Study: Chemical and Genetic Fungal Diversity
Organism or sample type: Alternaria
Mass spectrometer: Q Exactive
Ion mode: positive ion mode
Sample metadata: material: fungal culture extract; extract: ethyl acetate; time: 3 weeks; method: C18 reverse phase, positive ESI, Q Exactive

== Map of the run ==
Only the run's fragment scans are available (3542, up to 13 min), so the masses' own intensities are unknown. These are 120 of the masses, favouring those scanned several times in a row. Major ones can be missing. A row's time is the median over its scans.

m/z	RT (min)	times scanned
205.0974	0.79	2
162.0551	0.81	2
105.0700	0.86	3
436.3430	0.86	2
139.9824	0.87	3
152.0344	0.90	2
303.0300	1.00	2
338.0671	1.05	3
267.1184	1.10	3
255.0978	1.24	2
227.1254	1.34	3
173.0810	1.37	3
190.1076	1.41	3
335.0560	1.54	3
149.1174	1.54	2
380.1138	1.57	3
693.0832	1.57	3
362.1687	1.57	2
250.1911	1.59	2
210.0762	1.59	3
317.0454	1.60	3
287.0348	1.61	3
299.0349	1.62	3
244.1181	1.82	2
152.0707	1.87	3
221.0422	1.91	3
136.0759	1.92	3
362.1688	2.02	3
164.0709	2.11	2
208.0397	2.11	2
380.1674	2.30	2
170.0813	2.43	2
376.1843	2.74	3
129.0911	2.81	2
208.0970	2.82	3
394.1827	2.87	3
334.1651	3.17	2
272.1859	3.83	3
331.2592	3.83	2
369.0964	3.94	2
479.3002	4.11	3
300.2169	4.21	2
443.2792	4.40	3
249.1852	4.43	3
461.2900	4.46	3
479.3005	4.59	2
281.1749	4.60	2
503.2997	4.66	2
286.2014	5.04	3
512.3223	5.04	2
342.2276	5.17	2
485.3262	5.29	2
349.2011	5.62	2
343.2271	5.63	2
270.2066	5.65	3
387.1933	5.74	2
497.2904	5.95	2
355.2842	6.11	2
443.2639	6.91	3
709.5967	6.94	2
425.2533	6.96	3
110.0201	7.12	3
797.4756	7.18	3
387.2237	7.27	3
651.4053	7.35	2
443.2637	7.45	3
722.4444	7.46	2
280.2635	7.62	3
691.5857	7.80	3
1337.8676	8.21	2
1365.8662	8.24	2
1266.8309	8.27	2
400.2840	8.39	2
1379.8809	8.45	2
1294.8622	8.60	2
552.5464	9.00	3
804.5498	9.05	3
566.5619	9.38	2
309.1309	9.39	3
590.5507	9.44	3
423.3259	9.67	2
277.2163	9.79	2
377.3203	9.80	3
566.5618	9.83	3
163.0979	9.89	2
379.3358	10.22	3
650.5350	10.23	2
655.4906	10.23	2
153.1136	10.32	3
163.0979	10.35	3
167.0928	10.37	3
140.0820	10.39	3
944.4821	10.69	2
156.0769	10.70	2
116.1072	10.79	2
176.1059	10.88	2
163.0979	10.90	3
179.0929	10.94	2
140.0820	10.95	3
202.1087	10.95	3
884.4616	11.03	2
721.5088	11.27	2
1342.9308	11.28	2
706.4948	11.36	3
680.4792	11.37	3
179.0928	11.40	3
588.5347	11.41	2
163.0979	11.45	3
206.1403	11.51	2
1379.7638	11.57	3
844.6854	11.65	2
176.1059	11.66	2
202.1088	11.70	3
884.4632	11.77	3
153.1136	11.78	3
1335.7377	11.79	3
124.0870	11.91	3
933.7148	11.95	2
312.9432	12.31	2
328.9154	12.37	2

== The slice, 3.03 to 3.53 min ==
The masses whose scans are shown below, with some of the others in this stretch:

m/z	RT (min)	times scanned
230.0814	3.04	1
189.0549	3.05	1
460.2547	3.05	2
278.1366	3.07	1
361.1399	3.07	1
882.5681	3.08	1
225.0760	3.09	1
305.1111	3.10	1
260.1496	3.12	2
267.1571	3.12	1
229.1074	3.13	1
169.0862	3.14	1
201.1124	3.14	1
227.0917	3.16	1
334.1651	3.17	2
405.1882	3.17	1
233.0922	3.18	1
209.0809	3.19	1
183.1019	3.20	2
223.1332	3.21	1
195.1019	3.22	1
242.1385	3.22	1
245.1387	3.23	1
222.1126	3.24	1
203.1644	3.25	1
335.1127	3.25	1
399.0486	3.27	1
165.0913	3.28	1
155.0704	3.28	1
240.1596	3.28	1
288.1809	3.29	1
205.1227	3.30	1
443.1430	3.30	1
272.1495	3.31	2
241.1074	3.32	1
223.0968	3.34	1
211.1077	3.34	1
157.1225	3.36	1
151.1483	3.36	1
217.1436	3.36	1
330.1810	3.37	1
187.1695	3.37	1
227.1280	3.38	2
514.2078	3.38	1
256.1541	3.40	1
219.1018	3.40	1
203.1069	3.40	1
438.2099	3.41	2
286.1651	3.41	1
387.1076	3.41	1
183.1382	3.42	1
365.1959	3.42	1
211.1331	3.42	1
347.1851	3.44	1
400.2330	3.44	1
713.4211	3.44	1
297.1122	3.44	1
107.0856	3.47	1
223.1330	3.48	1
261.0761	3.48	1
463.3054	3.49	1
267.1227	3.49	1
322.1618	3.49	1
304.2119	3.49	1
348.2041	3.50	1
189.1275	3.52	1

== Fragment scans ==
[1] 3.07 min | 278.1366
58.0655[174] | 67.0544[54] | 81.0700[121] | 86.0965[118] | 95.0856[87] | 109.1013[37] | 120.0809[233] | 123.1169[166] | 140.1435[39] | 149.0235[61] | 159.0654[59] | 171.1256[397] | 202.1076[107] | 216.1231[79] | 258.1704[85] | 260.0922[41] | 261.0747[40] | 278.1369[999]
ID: Composition C13H21NNaO4+; not identified further. This ion alone may not settle the call. Confidence 0.94.
Fragment ions: 278.1369 C13H21NNaO4+ precursor; 216.1231 C10H18NO4+; 202.1076 C9H16NO4+; 159.0654 C7H11O4+; 149.0235 C8H5O3+; 140.1435 C9H18N+; 120.0809 C8H10N+; 109.1013 C8H13+; 95.0856 C7H11+; 86.0965 C5H12N+; 81.0700 C6H9+; 67.0544 C5H7+; 58.0655 C3H8N+

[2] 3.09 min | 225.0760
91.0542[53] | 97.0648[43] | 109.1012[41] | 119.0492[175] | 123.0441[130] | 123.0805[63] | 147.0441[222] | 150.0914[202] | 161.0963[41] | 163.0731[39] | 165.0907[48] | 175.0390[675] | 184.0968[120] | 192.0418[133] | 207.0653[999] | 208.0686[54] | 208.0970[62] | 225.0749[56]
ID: Level 3: C11H12O5 | [M+H]+ | Sinapic acid or isomer | c1(O)c(OC)cc(C=CC(=O)O)cc1OC.
Fragment ions: 225.0749 C11H13O5+ precursor; 207.0653 C11H11O4+; 192.0418 C10H8O4+•; 175.0390 C10H7O3+; 147.0441 C9H7O2+; 119.0492 C8H7O+; 91.0542 C7H7+

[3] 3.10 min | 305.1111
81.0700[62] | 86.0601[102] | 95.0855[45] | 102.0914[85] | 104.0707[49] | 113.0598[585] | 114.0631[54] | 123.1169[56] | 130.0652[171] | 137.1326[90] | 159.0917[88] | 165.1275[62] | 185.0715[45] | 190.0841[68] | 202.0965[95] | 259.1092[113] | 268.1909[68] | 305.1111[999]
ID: Tentative formulas, best first: C13H18N2NaO5+, score 0.12. Small ions: 159.0917 C10H11N2+, 130.0652 C9H8N+, 113.0598 C6H9O2+, 104.0707 C4H10NO2+, 102.0914 C5H12NO+, 95.0855 C7H11+, 86.0601 C4H8NO+, 81.0700 C6H9+. Commonly read as 159.0917 (tryptophan immonium), 130.0652 (indole methylene), though other structures fit.

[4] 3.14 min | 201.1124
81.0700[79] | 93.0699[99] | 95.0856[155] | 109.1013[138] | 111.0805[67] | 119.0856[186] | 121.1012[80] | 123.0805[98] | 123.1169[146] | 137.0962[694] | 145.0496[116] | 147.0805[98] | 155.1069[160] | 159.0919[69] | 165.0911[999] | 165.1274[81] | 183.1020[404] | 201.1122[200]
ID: Composition C10H17O4+; not identified further. Confidence 1.00.
Fragment ions: 201.1122 C10H17O4+ precursor; 183.1020 C10H15O3+; 165.0911 C10H13O2+; 155.1069 C9H15O2+; 147.0805 C10H11O+; 145.0496 C6H9O4+; 137.0962 C9H13O+; 123.0805 C8H11O+; 119.0856 C9H11+; 111.0805 C7H11O+; 109.1013 C8H13+; 95.0856 C7H11+; 93.0699 C7H9+; 81.0700 C6H9+

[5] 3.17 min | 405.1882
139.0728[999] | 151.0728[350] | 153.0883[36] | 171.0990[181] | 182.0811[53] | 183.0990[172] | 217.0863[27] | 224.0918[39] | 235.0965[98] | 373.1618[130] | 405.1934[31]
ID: Best ion formula, uncertain: C20H30NaO7+. This ion alone may not settle the call. Confidence 0.55.
Fragment ions: 405.1934 C20H30NaO7+ precursor; 373.1618 C19H26NaO6+; 235.0965 C13H15O4+; 183.0990 C8H16NaO3+; 171.0990 C7H16NaO3+; 151.0728 C7H12NaO2+; 139.0728 C6H12NaO2+

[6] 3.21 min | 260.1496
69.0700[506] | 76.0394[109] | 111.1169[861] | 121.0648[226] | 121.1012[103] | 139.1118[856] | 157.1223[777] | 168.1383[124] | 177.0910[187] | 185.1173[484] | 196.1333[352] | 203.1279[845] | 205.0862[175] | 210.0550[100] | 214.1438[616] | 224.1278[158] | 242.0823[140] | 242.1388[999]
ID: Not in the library, but it fragments like Suberyl glycine (O=C(O)CCCCCCC(O)=NCC(=O)O) offset by +28.0313 = +C2H4. 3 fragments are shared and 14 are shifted. So [M+H]+ of C12H21NO5. The formula is firmer than the structure.
Fragment ions: 242.1388 C12H20NO4+; 224.1278 C12H18NO3+; 214.1438 C11H20NO3+; 203.1279 C10H19O4+; 196.1333 C11H18NO2+; 185.1173 C10H17O3+; 168.1383 C10H18NO+; 157.1223 C9H17O2+; 139.1118 C9H15O+; 111.1169 C8H15+; 76.0394 C2H6NO2+; 69.0700 C5H9+

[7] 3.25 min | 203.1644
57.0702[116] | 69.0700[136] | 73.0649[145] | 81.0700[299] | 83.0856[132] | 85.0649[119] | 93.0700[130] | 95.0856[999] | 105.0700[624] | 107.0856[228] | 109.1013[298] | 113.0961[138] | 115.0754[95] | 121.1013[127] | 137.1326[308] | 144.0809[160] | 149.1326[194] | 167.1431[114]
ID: Likely formula C11H22O3 ([M+H]+, ion C11H23O3+). Confidence 0.95.
Fragment ions: 167.1431 C11H19O+; 149.1326 C11H17+; 137.1326 C10H17+; 115.0754 C6H11O2+; 113.0961 C7H13O+; 109.1013 C8H13+; 107.0856 C8H11+; 105.0700 C8H9+; 95.0856 C7H11+; 93.0700 C7H9+; 85.0649 C5H9O+; 83.0856 C6H11+; 81.0700 C6H9+; 73.0649 C4H9O+; 69.0700 C5H9+; 57.0702 C4H9+

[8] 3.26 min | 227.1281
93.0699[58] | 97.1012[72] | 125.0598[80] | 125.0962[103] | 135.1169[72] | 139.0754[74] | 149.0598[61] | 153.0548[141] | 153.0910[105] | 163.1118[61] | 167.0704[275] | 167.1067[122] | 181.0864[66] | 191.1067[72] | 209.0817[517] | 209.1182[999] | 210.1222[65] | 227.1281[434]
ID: Likely formula C12H18O4 ([M+H]+, ion C12H19O4+). Confidence 0.94. Class: Pyrans.
Fragment ions: 227.1281 C12H19O4+ precursor; 209.1182 C12H17O3+; 191.1067 C12H15O2+; 181.0864 C10H13O3+; 167.1067 C10H15O2+; 167.0704 C9H11O3+; 163.1118 C11H15O+; 153.0910 C9H13O2+; 153.0548 C8H9O3+; 149.0598 C9H9O2+; 139.0754 C8H11O2+; 135.1169 C10H15+; 125.0962 C8H13O+; 125.0598 C7H9O2+; 97.1012 C7H13+; 93.0699 C7H9+
Structure candidates for C12H18O4 [M+H]+, most likely first: Diapopyrone, Cc1c(O)cc(CCC(C)C(C)O)oc1=O: 0.21; Sydowiones B, CCC(C)C(O)Cc1cc(O)c(C)c(=O)o1: 0.06; not listed: 0.73

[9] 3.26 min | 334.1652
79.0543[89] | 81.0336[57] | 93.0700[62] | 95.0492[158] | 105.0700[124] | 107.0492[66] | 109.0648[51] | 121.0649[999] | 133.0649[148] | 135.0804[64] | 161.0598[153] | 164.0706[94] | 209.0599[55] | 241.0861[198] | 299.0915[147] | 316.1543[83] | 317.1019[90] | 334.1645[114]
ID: Composition C18H24NO5+; not identified further. Confidence 1.00.
Fragment ions: 334.1645 C18H24NO5+ precursor; 316.1543 C18H22NO4+; 241.0861 C15H13O3+; 164.0706 C9H10NO2+; 161.0598 C10H9O2+; 135.0804 C9H11O+; 133.0649 C9H9O+; 121.0649 C8H9O+; 109.0648 C7H9O+; 107.0492 C7H7O+; 105.0700 C8H9+; 95.0492 C6H7O+; 93.0700 C7H9+; 81.0336 C5H5O+; 79.0543 C6H7+

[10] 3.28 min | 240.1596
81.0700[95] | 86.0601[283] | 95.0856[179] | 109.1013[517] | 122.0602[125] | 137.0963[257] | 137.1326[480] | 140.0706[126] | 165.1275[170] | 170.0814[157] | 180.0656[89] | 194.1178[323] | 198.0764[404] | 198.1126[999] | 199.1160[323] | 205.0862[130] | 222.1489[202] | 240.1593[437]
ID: Composition C13H22NO3+; not identified further. Confidence 1.00. Class: Carboxylic acids and derivatives.
Fragment ions: 240.1593 C13H22NO3+ precursor; 222.1489 C13H20NO2+; 198.1126 C10H16NO3+; 194.1178 C11H16NO2+; 170.0814 C8H12NO3+; 165.1275 C11H17O+; 140.0706 C7H10NO2+; 137.1326 C10H17+; 137.0963 C9H13O+; 122.0602 C7H8NO+; 109.1013 C8H13+; 95.0856 C7H11+; 86.0601 C4H8NO+; 81.0700 C6H9+

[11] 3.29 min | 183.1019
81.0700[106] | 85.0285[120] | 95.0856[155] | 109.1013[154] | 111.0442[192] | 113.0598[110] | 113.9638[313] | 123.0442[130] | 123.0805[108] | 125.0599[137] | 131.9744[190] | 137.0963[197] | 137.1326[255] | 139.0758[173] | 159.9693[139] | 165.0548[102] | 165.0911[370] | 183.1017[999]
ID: Composition C10H15O3+; not identified further. Possibly formed in the source. Confidence 0.98.
Fragment ions: 183.1017 C10H15O3+ precursor; 165.0911 C10H13O2+; 139.0758 C8H11O2+; 137.0963 C9H13O+; 125.0599 C7H9O2+; 123.0805 C8H11O+; 123.0442 C7H7O2+; 113.0598 C6H9O2+; 111.0442 C6H7O2+; 109.1013 C8H13+; 95.0856 C7H11+; 85.0285 C4H5O2+; 81.0700 C6H9+

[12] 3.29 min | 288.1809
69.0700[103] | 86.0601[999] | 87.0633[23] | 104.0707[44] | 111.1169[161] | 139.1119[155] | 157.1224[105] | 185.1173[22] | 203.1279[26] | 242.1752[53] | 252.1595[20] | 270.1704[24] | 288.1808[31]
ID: Likely formula C14H25NO5 ([M+H]+, ion C14H26NO5+). Confidence 0.99. Class: Carboxylic acids and derivatives.
Fragment ions: 288.1808 C14H26NO5+ precursor; 242.1752 C13H24NO3+; 157.1224 C9H17O2+; 139.1119 C9H15O+; 111.1169 C8H15+; 104.0707 C4H10NO2+; 86.0601 C4H8NO+; 69.0700 C5H9+

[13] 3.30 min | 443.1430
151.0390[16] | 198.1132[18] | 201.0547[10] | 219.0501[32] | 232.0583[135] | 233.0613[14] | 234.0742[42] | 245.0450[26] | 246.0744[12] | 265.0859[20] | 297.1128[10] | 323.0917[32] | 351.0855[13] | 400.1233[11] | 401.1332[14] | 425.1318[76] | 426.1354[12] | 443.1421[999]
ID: Likely formula C20H24N2O8 ([M+Na]+, ion C20H24N2NaO8+). Confidence 0.97.
Fragment ions: 443.1421 C20H24N2NaO8+ precursor; 425.1318 C20H22N2NaO7+; 401.1332 C18H22N2NaO7+; 323.0917 C19H15O5+; 297.1128 C18H17O4+; 265.0859 C17H13O3+; 246.0744 C11H13NNaO4+; 245.0450 C13H9O5+; 234.0742 C10H13NNaO4+; 232.0583 C10H11NNaO4+; 219.0501 C8H11O7+; 201.0547 C12H9O3+; 198.1132 C10H16NO3+; 151.0390 C8H7O3+

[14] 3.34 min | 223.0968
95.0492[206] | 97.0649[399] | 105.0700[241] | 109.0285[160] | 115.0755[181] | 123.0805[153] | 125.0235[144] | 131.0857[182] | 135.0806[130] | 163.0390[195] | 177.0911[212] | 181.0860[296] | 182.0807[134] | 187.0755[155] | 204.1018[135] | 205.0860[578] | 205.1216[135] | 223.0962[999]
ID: Composition C12H15O4+; not identified further. Confidence 1.00.
Fragment ions: 223.0962 C12H15O4+ precursor; 205.0860 C12H13O3+; 187.0755 C12H11O2+; 181.0860 C10H13O3+; 177.0911 C11H13O2+; 163.0390 C9H7O3+; 135.0806 C9H11O+; 131.0857 C10H11+; 125.0235 C6H5O3+; 123.0805 C8H11O+; 115.0755 C6H11O2+; 109.0285 C6H5O2+; 105.0700 C8H9+; 97.0649 C6H9O+; 95.0492 C6H7O+

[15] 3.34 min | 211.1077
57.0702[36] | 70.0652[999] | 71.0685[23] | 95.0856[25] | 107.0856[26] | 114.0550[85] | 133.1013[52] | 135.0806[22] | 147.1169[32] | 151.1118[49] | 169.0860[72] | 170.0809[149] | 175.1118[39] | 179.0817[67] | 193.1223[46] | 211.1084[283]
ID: Likely formula C10H14N2O3 ([M+H]+, ion C10H15N2O3+). Confidence 0.84.
Fragment ions: 211.1084 C10H15N2O3+ precursor; 179.0817 C9H11N2O2+; 170.0809 C8H12NO3+; 169.0860 C9H13O3+; 114.0550 C5H8NO2+; 70.0652 C4H8N+

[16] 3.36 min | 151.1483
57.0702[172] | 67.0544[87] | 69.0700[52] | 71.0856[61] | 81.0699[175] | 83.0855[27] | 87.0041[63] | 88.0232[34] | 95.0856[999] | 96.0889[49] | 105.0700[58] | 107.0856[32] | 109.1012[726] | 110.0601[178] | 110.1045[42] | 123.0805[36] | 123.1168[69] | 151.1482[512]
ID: Composition C11H19+; not identified further. Confidence 1.00.
Fragment ions: 151.1482 C11H19+ precursor; 109.1012 C8H13+; 95.0856 C7H11+; 81.0699 C6H9+; 71.0856 C5H11+; 69.0700 C5H9+; 67.0544 C5H7+; 57.0702 C4H9+

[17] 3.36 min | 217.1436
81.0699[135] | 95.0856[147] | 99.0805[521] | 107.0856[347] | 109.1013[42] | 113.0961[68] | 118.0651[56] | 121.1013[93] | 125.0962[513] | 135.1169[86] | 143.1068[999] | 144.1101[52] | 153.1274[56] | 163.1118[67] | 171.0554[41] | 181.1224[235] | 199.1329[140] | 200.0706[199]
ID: Likely formula C11H20O4 ([M+H]+, ion C11H21O4+). Confidence 0.97.
Fragment ions: 199.1329 C11H19O3+; 181.1224 C11H17O2+; 163.1118 C11H15O+; 153.1274 C10H17O+; 143.1068 C8H15O2+; 135.1169 C10H15+; 125.0962 C8H13O+; 113.0961 C7H13O+; 109.1013 C8H13+; 107.0856 C8H11+; 99.0805 C6H11O+; 95.0856 C7H11+; 81.0699 C6H9+

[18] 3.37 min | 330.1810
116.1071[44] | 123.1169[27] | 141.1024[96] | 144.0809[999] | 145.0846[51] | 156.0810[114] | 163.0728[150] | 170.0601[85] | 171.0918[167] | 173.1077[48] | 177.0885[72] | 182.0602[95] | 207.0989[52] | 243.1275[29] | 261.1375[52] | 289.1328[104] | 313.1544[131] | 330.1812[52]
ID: Likely formula C18H23N3O3 ([M+H]+, ion C18H24N3O3+). Confidence 0.96. Class: Carboxylic acids and derivatives.
Fragment ions: 330.1812 C18H24N3O3+ precursor; 313.1544 C18H21N2O3+; 182.0602 C12H8NO+; 173.1077 C11H13N2+; 171.0918 C11H11N2+; 170.0601 C11H8NO+; 156.0810 C11H10N+; 144.0809 C10H10N+; 141.1024 C7H13N2O+; 116.1071 C6H14NO+
Structure candidates for C18H23N3O3 [M+H]+, most likely first: CC(C)CC(NC(=O)C1Cc2c([nH]c3ccccc23)CN1)C(=O)O (in silico): 0.10; CCC(C)C(NC(=O)C1Cc2c([nH]c3ccccc23)CN1)C(=O)O (in silico): 0.03; not listed: 0.87

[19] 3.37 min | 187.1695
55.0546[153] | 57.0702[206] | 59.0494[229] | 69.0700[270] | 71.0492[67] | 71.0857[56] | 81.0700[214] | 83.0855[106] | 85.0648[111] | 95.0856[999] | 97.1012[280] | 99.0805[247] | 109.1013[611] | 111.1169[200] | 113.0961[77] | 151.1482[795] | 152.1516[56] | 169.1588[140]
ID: Likely formula C11H22O2 ([M+H]+, ion C11H23O2+). Confidence 0.84.
Fragment ions: 169.1588 C11H21O+; 151.1482 C11H19+; 113.0961 C7H13O+; 111.1169 C8H15+; 109.1013 C8H13+; 99.0805 C6H11O+; 97.1012 C7H13+; 95.0856 C7H11+; 85.0648 C5H9O+; 83.0855 C6H11+; 81.0700 C6H9+; 71.0857 C5H11+; 71.0492 C4H7O+; 69.0700 C5H9+; 59.0494 C3H7O+; 57.0702 C4H9+; 55.0546 C4H7+

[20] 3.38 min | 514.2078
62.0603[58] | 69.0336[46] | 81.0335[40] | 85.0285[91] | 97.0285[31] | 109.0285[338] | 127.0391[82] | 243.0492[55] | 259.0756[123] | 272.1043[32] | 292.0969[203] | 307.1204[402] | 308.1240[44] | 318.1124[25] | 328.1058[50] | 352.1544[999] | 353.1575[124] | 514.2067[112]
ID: Best ion formula, uncertain: C27H32NO9+. Confidence 0.58.
Fragment ions: 514.2067 C27H32NO9+ precursor; 352.1544 C21H22NO4+; 307.1204 C19H17NO3+•; 292.0969 C18H14NO3+; 259.0756 C18H11O2+; 243.0492 C10H11O7+; 127.0391 C6H7O3+; 109.0285 C6H5O2+; 85.0285 C4H5O2+; 81.0335 C5H5O+; 69.0336 C4H5O+; 62.0603 C2H8NO+

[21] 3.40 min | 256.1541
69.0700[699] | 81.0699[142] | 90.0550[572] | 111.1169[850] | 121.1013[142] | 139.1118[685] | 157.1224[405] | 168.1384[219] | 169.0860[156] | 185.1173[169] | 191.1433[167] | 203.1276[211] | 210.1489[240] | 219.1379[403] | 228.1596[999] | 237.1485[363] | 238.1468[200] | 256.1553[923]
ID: Composition C13H22NO4+; not identified further. Confidence 0.94.
Fragment ions: 256.1553 C13H22NO4+ precursor; 228.1596 C12H22NO3+; 210.1489 C12H20NO2+; 203.1276 C10H19O4+; 185.1173 C10H17O3+; 169.0860 C9H13O3+; 168.1384 C10H18NO+; 157.1224 C9H17O2+; 139.1118 C9H15O+; 111.1169 C8H15+; 90.0550 C3H8NO2+; 81.0699 C6H9+; 69.0700 C5H9+

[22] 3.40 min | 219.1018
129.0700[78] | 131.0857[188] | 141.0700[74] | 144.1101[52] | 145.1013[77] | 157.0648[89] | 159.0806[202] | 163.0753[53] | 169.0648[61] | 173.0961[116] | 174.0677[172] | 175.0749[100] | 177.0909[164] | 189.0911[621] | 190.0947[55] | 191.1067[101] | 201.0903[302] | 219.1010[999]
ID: Composition C13H15O3+; not identified further. Confidence 1.00.
Fragment ions: 219.1010 C13H15O3+ precursor; 201.0903 C13H13O2+; 191.1067 C12H15O2+; 189.0911 C12H13O2+; 177.0909 C11H13O2+; 175.0749 C11H11O2+; 174.0677 C11H10O2+•; 173.0961 C12H13O+; 169.0648 C12H9O+; 163.0753 C10H11O2+; 159.0806 C11H11O+; 157.0648 C11H9O+; 145.1013 C11H13+; 141.0700 C11H9+; 131.0857 C10H11+; 129.0700 C10H9+

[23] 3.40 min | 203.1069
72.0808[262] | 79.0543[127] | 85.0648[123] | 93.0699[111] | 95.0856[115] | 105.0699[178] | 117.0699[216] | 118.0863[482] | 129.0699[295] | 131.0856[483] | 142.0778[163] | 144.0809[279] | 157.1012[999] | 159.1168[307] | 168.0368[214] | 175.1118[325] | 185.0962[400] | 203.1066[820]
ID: Composition C13H15O2+; not identified further. Confidence 1.00.
Fragment ions: 203.1066 C13H15O2+ precursor; 185.0962 C13H13O+; 175.1118 C12H15O+; 159.1168 C12H15+; 157.1012 C12H13+; 142.0778 C11H10+•; 131.0856 C10H11+; 129.0699 C10H9+; 117.0699 C9H9+; 105.0699 C8H9+; 95.0856 C7H11+; 93.0699 C7H9+; 85.0648 C5H9O+; 79.0543 C6H7+

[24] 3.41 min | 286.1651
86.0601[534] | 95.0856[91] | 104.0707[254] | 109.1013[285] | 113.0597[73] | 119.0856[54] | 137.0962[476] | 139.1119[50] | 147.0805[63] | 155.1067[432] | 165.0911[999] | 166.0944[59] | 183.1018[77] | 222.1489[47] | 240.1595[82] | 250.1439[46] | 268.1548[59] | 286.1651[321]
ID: Likely formula C14H23NO5 ([M+H]+, ion C14H24NO5+). Confidence 0.92.
Fragment ions: 286.1651 C14H24NO5+ precursor; 268.1548 C14H22NO4+; 250.1439 C14H20NO3+; 240.1595 C13H22NO3+; 222.1489 C13H20NO2+; 183.1018 C10H15O3+; 165.0911 C10H13O2+; 155.1067 C9H15O2+; 147.0805 C10H11O+; 139.1119 C9H15O+; 137.0962 C9H13O+; 119.0856 C9H11+; 113.0597 C6H9O2+; 109.1013 C8H13+; 104.0707 C4H10NO2+; 95.0856 C7H11+; 86.0601 C4H8NO+
Structure candidates for C14H23NO5 [M+H]+, most likely first: CC(CC=CCC(C)C(=O)NCCCC(=O)O)C(=O)O (in silico): 0.09; CC(=CCCC(C)CC(=O)O)C(=O)NCCCC(=O)O (in silico): 0.04; not listed: 0.87

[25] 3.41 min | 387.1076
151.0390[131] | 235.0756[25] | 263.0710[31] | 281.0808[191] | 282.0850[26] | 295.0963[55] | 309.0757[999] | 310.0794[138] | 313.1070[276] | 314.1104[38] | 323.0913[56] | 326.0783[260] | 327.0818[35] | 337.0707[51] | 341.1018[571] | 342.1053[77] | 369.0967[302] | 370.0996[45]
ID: Likely formula C20H18O8 ([M+H]+, ion C20H19O8+). Confidence 0.98.
Fragment ions: 369.0967 C20H17O7+; 341.1018 C19H17O6+; 337.0707 C19H13O6+; 326.0783 C18H14O6+•; 323.0913 C19H15O5+; 313.1070 C18H17O5+; 309.0757 C18H13O5+; 295.0963 C18H15O4+; 281.0808 C17H13O4+; 151.0390 C8H7O3+

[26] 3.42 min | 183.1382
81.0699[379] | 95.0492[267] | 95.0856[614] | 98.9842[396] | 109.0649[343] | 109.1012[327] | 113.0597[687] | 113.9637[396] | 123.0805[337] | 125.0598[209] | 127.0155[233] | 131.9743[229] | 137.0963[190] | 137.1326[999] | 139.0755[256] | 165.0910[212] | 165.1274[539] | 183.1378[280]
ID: Likely formula C11H18O2 ([M+H]+, ion C11H19O2+). Confidence 0.91.
Fragment ions: 183.1378 C11H19O2+ precursor; 165.1274 C11H17O+; 139.0755 C8H11O2+; 137.1326 C10H17+; 137.0963 C9H13O+; 125.0598 C7H9O2+; 123.0805 C8H11O+; 113.0597 C6H9O2+; 109.1012 C8H13+; 109.0649 C7H9O+; 95.0856 C7H11+; 95.0492 C6H7O+; 81.0699 C6H9+

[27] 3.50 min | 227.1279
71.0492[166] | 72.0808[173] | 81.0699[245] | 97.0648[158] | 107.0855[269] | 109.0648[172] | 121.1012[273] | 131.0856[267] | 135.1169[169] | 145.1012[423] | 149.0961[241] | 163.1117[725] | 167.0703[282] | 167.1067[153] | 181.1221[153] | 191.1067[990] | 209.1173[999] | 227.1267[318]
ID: Composition C12H19O4+; not identified further. Confidence 1.00.
Fragment ions: 227.1267 C12H19O4+ precursor; 209.1173 C12H17O3+; 191.1067 C12H15O2+; 181.1221 C11H17O2+; 167.1067 C10H15O2+; 167.0703 C9H11O3+; 163.1117 C11H15O+; 149.0961 C10H13O+; 145.1012 C11H13+; 135.1169 C10H15+; 131.0856 C10H11+; 109.0648 C7H9O+; 107.0855 C8H11+; 97.0648 C6H9O+; 81.0699 C6H9+; 71.0492 C4H7O+

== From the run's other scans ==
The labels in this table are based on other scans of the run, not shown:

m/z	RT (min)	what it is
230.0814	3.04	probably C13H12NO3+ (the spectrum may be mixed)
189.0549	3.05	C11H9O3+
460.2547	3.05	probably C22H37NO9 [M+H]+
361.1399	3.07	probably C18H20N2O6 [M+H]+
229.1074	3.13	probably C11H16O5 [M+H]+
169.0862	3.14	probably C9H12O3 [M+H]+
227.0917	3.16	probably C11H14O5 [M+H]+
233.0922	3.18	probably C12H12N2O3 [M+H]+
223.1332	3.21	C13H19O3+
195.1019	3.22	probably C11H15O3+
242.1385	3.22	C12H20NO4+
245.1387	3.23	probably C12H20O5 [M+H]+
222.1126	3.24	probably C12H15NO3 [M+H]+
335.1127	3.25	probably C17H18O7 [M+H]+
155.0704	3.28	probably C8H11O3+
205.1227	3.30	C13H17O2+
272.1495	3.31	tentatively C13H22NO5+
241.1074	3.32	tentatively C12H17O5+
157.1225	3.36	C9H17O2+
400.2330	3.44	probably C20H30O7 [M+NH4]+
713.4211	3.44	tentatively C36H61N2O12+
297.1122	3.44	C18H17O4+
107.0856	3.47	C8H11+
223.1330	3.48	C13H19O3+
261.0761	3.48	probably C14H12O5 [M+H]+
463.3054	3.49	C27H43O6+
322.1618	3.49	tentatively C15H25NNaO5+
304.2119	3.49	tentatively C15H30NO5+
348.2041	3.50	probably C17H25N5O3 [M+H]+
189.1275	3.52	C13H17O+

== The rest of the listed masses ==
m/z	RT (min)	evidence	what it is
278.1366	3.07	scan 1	probably C13H21NNaO4+
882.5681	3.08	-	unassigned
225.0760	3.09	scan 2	tentatively Sinapic acid or an isomer, C11H12O5 [M+H]+
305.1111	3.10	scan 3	unassigned
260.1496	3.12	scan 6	probably C12H21NO5 [M+H]+
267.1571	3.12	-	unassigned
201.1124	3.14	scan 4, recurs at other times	C10H17O4+ (perhaps background, or a peak's tail)
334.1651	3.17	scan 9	C18H24NO5+
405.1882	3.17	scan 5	tentatively C20H30NaO7+
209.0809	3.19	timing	probably [M+H-H2O]+ of the molecule that gives 227.0917 (C11H14O5)
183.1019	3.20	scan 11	C10H15O3+
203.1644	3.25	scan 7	probably C11H22O3 [M+H]+
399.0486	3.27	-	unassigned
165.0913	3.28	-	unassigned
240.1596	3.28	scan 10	C13H22NO3+
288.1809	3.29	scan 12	probably C14H25NO5 [M+H]+
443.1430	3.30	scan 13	probably C20H24N2O8 [M+Na]+
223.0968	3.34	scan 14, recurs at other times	C12H15O4+ (perhaps background, or a peak's tail)
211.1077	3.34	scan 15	probably C10H14N2O3 [M+H]+
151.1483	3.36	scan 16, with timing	probably [M+H-2H2O]+ of the molecule that gives 187.1695 (C11H22O2)
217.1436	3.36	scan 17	probably C11H20O4 [M+H]+
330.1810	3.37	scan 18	probably C18H23N3O3 [M+H]+
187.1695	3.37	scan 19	probably C11H22O2 [M+H]+
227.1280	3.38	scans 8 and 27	probably C12H18O4 [M+H]+
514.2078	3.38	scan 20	tentatively C27H32NO9+
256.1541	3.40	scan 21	C13H22NO4+
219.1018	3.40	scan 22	C13H15O3+
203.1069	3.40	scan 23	C13H15O2+
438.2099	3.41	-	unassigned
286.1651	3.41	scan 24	probably C14H23NO5 [M+H]+
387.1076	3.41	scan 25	probably C20H18O8 [M+H]+
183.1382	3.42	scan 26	probably C11H18O2 [M+H]+
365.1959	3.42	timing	probably [M+H-H2O]+ of the molecule that gives 400.2330 (C20H30O7)
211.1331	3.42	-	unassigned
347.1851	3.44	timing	probably [M+H-2H2O]+ of the molecule that gives 400.2330 (C20H30O7)
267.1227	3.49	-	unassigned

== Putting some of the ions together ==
- At 3.16 min, 2 masses probably come from one molecule, C11H14O5: 227.0917 [M+H]+ and 209.0809 [M+H-H2O]+.
- At 3.37 min, 2 masses probably come from one molecule, C11H22O2: 187.1695 [M+H]+ and 151.1483 [M+H-2H2O]+.
- At 3.44 min, 3 masses probably come from one molecule, C20H30O7: 400.2330 [M+NH4]+, 365.1959 [M+H-H2O]+ and 347.1851 [M+H-2H2O]+.